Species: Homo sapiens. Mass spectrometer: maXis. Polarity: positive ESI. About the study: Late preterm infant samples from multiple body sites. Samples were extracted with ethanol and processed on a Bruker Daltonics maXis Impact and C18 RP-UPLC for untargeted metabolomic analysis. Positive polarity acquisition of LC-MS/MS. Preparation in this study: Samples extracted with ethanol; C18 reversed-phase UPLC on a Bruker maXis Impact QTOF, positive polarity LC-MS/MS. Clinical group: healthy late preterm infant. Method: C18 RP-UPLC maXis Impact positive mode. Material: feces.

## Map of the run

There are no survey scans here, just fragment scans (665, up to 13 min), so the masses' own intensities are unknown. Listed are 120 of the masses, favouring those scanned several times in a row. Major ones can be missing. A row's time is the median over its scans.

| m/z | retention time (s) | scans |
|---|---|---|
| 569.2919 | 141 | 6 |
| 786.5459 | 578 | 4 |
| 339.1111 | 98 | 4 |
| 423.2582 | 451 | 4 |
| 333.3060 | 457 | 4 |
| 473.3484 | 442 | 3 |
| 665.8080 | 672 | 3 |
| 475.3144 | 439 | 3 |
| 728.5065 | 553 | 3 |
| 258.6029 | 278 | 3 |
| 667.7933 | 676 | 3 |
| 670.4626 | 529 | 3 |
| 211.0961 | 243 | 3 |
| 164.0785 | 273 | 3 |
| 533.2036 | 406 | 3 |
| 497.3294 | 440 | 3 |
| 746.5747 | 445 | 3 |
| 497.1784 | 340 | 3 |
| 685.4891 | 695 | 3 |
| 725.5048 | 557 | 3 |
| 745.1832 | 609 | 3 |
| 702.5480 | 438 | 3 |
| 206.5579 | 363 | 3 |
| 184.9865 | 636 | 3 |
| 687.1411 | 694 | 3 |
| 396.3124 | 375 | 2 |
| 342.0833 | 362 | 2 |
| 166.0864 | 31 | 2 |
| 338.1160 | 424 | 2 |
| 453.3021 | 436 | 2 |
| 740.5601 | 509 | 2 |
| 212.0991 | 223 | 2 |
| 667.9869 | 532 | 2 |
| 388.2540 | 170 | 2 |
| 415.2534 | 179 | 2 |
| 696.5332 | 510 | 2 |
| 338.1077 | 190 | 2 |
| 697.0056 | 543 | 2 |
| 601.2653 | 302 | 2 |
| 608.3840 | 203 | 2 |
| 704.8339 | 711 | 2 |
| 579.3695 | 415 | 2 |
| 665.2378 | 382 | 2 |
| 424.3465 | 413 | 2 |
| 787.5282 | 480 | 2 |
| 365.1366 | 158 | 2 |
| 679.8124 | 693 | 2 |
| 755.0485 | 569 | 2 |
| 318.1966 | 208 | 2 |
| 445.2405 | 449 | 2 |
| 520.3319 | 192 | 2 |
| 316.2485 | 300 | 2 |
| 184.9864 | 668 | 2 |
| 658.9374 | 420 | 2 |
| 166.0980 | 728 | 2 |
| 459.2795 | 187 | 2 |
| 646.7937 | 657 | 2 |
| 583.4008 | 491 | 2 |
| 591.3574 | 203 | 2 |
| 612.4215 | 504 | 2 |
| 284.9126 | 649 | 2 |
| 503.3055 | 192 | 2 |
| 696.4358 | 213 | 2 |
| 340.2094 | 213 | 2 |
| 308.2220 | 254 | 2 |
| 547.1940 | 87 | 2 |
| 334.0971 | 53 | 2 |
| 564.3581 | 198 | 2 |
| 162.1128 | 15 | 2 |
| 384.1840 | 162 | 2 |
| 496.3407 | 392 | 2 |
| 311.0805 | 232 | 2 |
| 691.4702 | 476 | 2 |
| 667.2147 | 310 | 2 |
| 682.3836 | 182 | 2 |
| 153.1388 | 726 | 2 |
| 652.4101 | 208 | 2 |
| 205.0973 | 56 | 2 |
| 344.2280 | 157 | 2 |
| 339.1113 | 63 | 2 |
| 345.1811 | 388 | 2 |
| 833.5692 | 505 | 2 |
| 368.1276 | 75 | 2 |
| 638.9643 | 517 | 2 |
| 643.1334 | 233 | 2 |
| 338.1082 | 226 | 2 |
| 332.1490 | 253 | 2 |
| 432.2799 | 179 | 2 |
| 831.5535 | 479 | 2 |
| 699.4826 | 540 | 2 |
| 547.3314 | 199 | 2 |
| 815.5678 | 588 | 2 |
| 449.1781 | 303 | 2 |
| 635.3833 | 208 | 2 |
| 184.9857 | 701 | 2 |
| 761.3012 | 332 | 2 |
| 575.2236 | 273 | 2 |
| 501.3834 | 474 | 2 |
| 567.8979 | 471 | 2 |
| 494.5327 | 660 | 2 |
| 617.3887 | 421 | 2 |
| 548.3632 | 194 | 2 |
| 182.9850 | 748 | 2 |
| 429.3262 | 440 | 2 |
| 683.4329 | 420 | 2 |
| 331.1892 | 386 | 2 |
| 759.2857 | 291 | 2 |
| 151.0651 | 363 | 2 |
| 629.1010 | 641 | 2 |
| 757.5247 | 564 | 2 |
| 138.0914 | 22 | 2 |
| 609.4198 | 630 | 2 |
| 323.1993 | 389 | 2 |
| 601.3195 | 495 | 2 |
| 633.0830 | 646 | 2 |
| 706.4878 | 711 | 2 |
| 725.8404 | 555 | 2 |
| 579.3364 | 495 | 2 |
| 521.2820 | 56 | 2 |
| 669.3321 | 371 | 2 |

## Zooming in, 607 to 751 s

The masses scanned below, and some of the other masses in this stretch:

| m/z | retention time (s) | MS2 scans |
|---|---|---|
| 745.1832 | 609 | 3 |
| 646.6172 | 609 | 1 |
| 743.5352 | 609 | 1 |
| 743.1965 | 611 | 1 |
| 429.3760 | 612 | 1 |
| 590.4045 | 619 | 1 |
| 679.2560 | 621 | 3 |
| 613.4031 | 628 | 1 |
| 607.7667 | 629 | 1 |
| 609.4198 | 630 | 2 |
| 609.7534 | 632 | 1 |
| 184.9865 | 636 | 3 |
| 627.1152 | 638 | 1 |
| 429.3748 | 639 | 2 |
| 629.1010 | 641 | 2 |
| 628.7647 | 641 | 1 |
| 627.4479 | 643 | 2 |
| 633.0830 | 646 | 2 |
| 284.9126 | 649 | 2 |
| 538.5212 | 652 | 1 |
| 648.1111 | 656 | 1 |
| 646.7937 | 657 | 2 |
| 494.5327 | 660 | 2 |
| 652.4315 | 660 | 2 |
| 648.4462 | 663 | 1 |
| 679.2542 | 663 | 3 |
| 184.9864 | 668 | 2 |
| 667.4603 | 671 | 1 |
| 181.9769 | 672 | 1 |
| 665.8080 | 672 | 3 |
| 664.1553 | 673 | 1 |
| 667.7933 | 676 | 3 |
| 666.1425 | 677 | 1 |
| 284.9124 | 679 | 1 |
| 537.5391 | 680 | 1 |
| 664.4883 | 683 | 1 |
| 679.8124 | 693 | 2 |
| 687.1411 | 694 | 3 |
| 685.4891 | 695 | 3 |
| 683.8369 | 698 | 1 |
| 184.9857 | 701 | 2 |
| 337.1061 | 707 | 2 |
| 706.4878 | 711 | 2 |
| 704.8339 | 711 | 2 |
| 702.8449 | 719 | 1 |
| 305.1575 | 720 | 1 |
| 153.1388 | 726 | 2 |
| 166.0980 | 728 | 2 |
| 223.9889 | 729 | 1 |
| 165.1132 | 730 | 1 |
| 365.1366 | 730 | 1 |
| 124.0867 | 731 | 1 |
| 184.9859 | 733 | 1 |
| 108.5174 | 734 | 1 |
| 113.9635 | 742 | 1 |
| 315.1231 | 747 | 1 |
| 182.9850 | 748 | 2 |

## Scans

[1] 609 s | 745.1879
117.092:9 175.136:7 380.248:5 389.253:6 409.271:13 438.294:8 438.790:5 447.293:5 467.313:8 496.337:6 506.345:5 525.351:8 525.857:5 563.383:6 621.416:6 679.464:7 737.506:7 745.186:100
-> Low-mass fragments fit 117.092 C6H13O2+.

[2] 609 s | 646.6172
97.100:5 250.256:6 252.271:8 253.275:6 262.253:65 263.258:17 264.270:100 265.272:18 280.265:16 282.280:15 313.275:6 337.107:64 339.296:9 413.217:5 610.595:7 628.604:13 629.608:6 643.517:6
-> Composition C42H80NO3+; not identified further.

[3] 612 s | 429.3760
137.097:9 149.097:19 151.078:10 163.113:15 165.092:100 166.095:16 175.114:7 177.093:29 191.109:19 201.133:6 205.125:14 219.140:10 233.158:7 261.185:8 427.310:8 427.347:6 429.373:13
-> Tentative composition C29H49O2+. This scan alone may not settle the call.
Ranked candidates for C29H48O2 [M+H]+: C=C(C)CCCC(C)CCCC(C)CCCC1(C)CCc2c(C)c(O)c(C)c(C)c2O1, p=0.28; none of these, p=0.72
Assigned peaks: m/z 429.373 C29H49O2+ (precursor); m/z 261.185 C17H25O2+; m/z 165.092 C10H13O2+; m/z 149.097 C10H13O+; m/z 137.097 C9H13O+

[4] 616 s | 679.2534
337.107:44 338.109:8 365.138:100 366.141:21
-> Tentative formulas, best first: C40H39O10+, score 0.16.

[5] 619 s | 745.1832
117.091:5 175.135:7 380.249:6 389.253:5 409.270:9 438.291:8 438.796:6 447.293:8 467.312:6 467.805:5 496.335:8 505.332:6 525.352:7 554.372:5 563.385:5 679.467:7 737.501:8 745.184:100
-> Unassigned.

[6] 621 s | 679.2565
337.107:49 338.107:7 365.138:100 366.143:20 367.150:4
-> Tentative formulas, best first: C26H48O18P+, score 0.13; C28H43N2O17+, score 0.09.

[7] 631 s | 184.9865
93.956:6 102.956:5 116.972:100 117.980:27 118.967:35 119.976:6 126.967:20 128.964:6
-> Reads as inorganic or metal-containing ion.

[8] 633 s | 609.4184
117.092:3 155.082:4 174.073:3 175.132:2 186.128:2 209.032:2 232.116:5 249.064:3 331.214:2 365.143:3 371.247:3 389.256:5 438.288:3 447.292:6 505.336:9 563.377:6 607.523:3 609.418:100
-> Precursor loses C2H6O to 563.377. Low-mass fragments fit 117.092 C6H13O2+.

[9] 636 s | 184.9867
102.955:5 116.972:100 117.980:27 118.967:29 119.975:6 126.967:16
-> Reads as inorganic or metal-containing ion.

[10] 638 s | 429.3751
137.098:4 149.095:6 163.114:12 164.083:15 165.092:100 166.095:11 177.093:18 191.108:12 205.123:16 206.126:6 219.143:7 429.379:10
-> C29H49O2+; most likely C29H48O2 as [M+H]+. No structure assigned.
Assigned peaks: m/z 205.123 C13H17O2+; m/z 191.108 C12H15O2+; m/z 165.092 C10H13O2+; m/z 149.095 C10H13O+

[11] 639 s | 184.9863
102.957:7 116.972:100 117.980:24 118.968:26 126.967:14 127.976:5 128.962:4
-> Reads as inorganic or metal-containing ion.

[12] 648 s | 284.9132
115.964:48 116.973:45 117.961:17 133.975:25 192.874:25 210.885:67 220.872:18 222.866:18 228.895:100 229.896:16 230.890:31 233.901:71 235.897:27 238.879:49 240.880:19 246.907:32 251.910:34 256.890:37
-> Reads as inorganic or metal-containing ion.

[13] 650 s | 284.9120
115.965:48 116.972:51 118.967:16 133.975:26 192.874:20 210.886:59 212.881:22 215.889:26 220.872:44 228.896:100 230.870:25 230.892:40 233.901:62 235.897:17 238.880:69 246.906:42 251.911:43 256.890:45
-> Reads as inorganic or metal-containing ion.

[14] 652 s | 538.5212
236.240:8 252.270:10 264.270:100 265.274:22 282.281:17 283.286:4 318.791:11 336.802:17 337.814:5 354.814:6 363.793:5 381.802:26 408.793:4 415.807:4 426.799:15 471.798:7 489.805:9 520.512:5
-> ceramide; Cer 18:1;O2/16:0; C34H67NO3; [M+H]+.
Assigned peaks: m/z 520.512 C34H66NO2+ (H2O lost); m/z 264.270 C18H34N+; m/z 252.270 C17H34N+

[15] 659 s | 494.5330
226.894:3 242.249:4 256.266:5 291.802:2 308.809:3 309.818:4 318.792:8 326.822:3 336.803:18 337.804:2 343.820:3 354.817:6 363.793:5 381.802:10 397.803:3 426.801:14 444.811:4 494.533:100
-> Reads as inorganic or metal-containing ion.

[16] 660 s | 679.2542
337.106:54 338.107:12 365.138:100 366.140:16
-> Tentative formulas, best first: C40H39O10+, score 0.15.

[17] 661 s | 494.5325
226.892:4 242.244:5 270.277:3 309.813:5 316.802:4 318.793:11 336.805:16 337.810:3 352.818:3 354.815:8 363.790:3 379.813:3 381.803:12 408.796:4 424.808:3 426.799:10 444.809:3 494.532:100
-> Reads as inorganic or metal-containing ion.

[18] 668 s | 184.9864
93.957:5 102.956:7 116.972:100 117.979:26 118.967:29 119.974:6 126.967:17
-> Reads as inorganic or metal-containing ion.

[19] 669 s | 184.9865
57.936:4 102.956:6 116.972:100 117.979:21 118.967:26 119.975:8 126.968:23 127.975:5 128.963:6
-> Reads as inorganic or metal-containing ion.

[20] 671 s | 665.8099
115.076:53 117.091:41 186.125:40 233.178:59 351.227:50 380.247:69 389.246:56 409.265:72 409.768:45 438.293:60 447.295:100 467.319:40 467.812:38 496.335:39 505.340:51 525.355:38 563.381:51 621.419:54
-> Low-mass fragments fit 115.076 C6H11O2+.

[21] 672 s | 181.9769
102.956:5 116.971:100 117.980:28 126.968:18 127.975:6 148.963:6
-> Reads as inorganic or metal-containing ion.

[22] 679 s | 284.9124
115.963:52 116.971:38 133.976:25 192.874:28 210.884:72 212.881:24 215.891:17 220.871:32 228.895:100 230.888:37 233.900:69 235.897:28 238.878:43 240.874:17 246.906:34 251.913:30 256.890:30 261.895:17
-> Reads as inorganic or metal-containing ion.

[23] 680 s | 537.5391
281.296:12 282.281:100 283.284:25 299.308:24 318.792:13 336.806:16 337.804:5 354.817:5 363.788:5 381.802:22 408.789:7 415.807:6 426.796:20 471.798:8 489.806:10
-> [M+H]+ of C34H68N2O2; a weak lead is N-[2-(hexadecanoylamino)ethyl]hexadecanamide, CCCCCCCCCCCCCCCC(=O)NCCNC(=O)CCCCCCCCCCCCCCC or something close to it.
Assigned peaks: m/z 299.308 C18H39N2O+; m/z 282.281 C18H36NO+; m/z 281.296 C18H37N2+

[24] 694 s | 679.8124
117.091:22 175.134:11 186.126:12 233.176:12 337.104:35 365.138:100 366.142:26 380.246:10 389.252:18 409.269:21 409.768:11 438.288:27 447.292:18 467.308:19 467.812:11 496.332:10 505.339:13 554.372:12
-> Unassigned.

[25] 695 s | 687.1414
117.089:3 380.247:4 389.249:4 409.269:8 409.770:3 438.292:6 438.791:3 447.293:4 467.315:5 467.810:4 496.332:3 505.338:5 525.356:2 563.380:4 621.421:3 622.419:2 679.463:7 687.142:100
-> Unknown.

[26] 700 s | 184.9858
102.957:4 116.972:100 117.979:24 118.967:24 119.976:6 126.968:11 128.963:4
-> Reads as inorganic or metal-containing ion.

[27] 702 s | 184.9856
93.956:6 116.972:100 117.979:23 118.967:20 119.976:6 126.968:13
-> Reads as inorganic or metal-containing ion.

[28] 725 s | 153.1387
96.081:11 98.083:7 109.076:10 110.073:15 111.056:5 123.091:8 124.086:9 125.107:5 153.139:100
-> Composition C9H17N2+; not identified further.
Assigned peaks: m/z 153.139 C9H17N2+ (precursor); m/z 125.107 C7H13N2+ (C2H4 lost); m/z 123.091 C7H11N2+ (C2H6 lost); m/z 109.076 C6H9N2+ (C3H8 lost); m/z 96.081 C6H10N+ (C3H7N lost)

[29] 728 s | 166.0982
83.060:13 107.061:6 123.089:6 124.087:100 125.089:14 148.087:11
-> C8H12N3O+; most likely C8H11N3O as [M+H]+. No structure assigned. Class: Organonitrogen compounds.
Ranked candidates for C8H11N3O [M+H]+: N-(4,6-dimethylpyrimidin-2-yl)acetamide, CC(=O)Nc1nc(C)cc(C)n1, p=0.05; N-(2,5-dimethylpyrimidin-4-yl)acetamide, CC(=O)Nc1nc(C)ncc1C (in silico), p=0.05; none of these, p=0.90
Assigned peaks: m/z 148.087 C8H10N3+ (H2O lost); m/z 124.087 C6H10N3+ (C2H2O lost); m/z 107.061 C6H7N2+ (C2H5NO lost); m/z 83.060 C4H7N2+ (C4H5NO lost)

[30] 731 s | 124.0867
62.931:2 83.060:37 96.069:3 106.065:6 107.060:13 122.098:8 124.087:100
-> Composition C6H10N3+; not identified further. Class: Diazines.
Assigned peaks: m/z 124.087 C6H10N3+ (precursor); m/z 107.060 C6H7N2+ (NH3 lost); m/z 83.060 C4H7N2+ (C2H3N lost)

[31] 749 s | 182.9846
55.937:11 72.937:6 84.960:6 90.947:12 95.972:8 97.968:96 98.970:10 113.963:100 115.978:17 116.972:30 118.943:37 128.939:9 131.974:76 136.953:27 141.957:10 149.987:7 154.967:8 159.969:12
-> Reads as inorganic or metal-containing ion.

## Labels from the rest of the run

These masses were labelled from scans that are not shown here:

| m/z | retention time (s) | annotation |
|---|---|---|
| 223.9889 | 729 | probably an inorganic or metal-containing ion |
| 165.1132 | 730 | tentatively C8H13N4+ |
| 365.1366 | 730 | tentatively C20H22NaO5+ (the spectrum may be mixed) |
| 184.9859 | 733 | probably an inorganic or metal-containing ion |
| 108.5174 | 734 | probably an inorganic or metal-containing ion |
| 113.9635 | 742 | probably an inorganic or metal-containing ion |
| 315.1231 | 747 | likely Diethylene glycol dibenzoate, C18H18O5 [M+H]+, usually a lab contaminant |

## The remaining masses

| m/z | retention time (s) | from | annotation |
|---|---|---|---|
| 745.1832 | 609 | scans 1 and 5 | unknown |
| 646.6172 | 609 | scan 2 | probably C42H80NO3+ |
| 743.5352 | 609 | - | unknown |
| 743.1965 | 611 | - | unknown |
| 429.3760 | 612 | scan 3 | tentatively C29H49O2+ |
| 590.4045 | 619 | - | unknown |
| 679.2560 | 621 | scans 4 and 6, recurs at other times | unknown (perhaps background, or a peak's tail) |
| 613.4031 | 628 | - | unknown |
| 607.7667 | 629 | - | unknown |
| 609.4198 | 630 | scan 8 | unknown |
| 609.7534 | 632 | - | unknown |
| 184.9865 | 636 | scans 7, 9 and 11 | probably an inorganic or metal-containing ion |
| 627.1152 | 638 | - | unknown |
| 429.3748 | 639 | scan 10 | probably C29H48O2 [M+H]+ |
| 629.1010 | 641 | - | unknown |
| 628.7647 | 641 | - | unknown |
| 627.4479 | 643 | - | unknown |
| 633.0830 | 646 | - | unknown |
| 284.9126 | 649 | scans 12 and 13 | probably an inorganic or metal-containing ion |
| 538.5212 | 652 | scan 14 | Cer 18:1;O2/16:0, C34H67NO3 [M+H]+ |
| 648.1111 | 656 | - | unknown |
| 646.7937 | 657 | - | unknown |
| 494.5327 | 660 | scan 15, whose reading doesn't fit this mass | unknown |
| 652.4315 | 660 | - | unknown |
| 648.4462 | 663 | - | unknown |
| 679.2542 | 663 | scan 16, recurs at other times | unknown (perhaps background, or a peak's tail) |
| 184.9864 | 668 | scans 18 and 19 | probably an inorganic or metal-containing ion |
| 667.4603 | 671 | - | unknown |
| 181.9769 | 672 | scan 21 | probably an inorganic or metal-containing ion |
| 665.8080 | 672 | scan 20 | unknown |
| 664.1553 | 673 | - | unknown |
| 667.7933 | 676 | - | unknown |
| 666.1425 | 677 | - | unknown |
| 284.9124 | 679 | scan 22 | probably an inorganic or metal-containing ion |
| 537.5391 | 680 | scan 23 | tentatively N-[2-(hexadecanoylamino)ethyl]hexadecanamide or an isomer, C34H68N2O2 [M+H]+, usually a lab contaminant |
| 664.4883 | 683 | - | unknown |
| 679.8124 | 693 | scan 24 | unknown |
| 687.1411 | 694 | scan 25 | unknown |
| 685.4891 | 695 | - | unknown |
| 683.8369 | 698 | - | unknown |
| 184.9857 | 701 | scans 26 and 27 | probably an inorganic or metal-containing ion |
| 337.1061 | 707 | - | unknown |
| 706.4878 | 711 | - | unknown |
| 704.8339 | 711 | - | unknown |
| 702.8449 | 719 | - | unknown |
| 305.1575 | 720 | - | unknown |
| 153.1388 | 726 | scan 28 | C9H17N2+ |
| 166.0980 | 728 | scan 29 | probably C8H11N3O [M+H]+ |
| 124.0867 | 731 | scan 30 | C6H10N3+ |
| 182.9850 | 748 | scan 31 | probably an inorganic or metal-containing ion |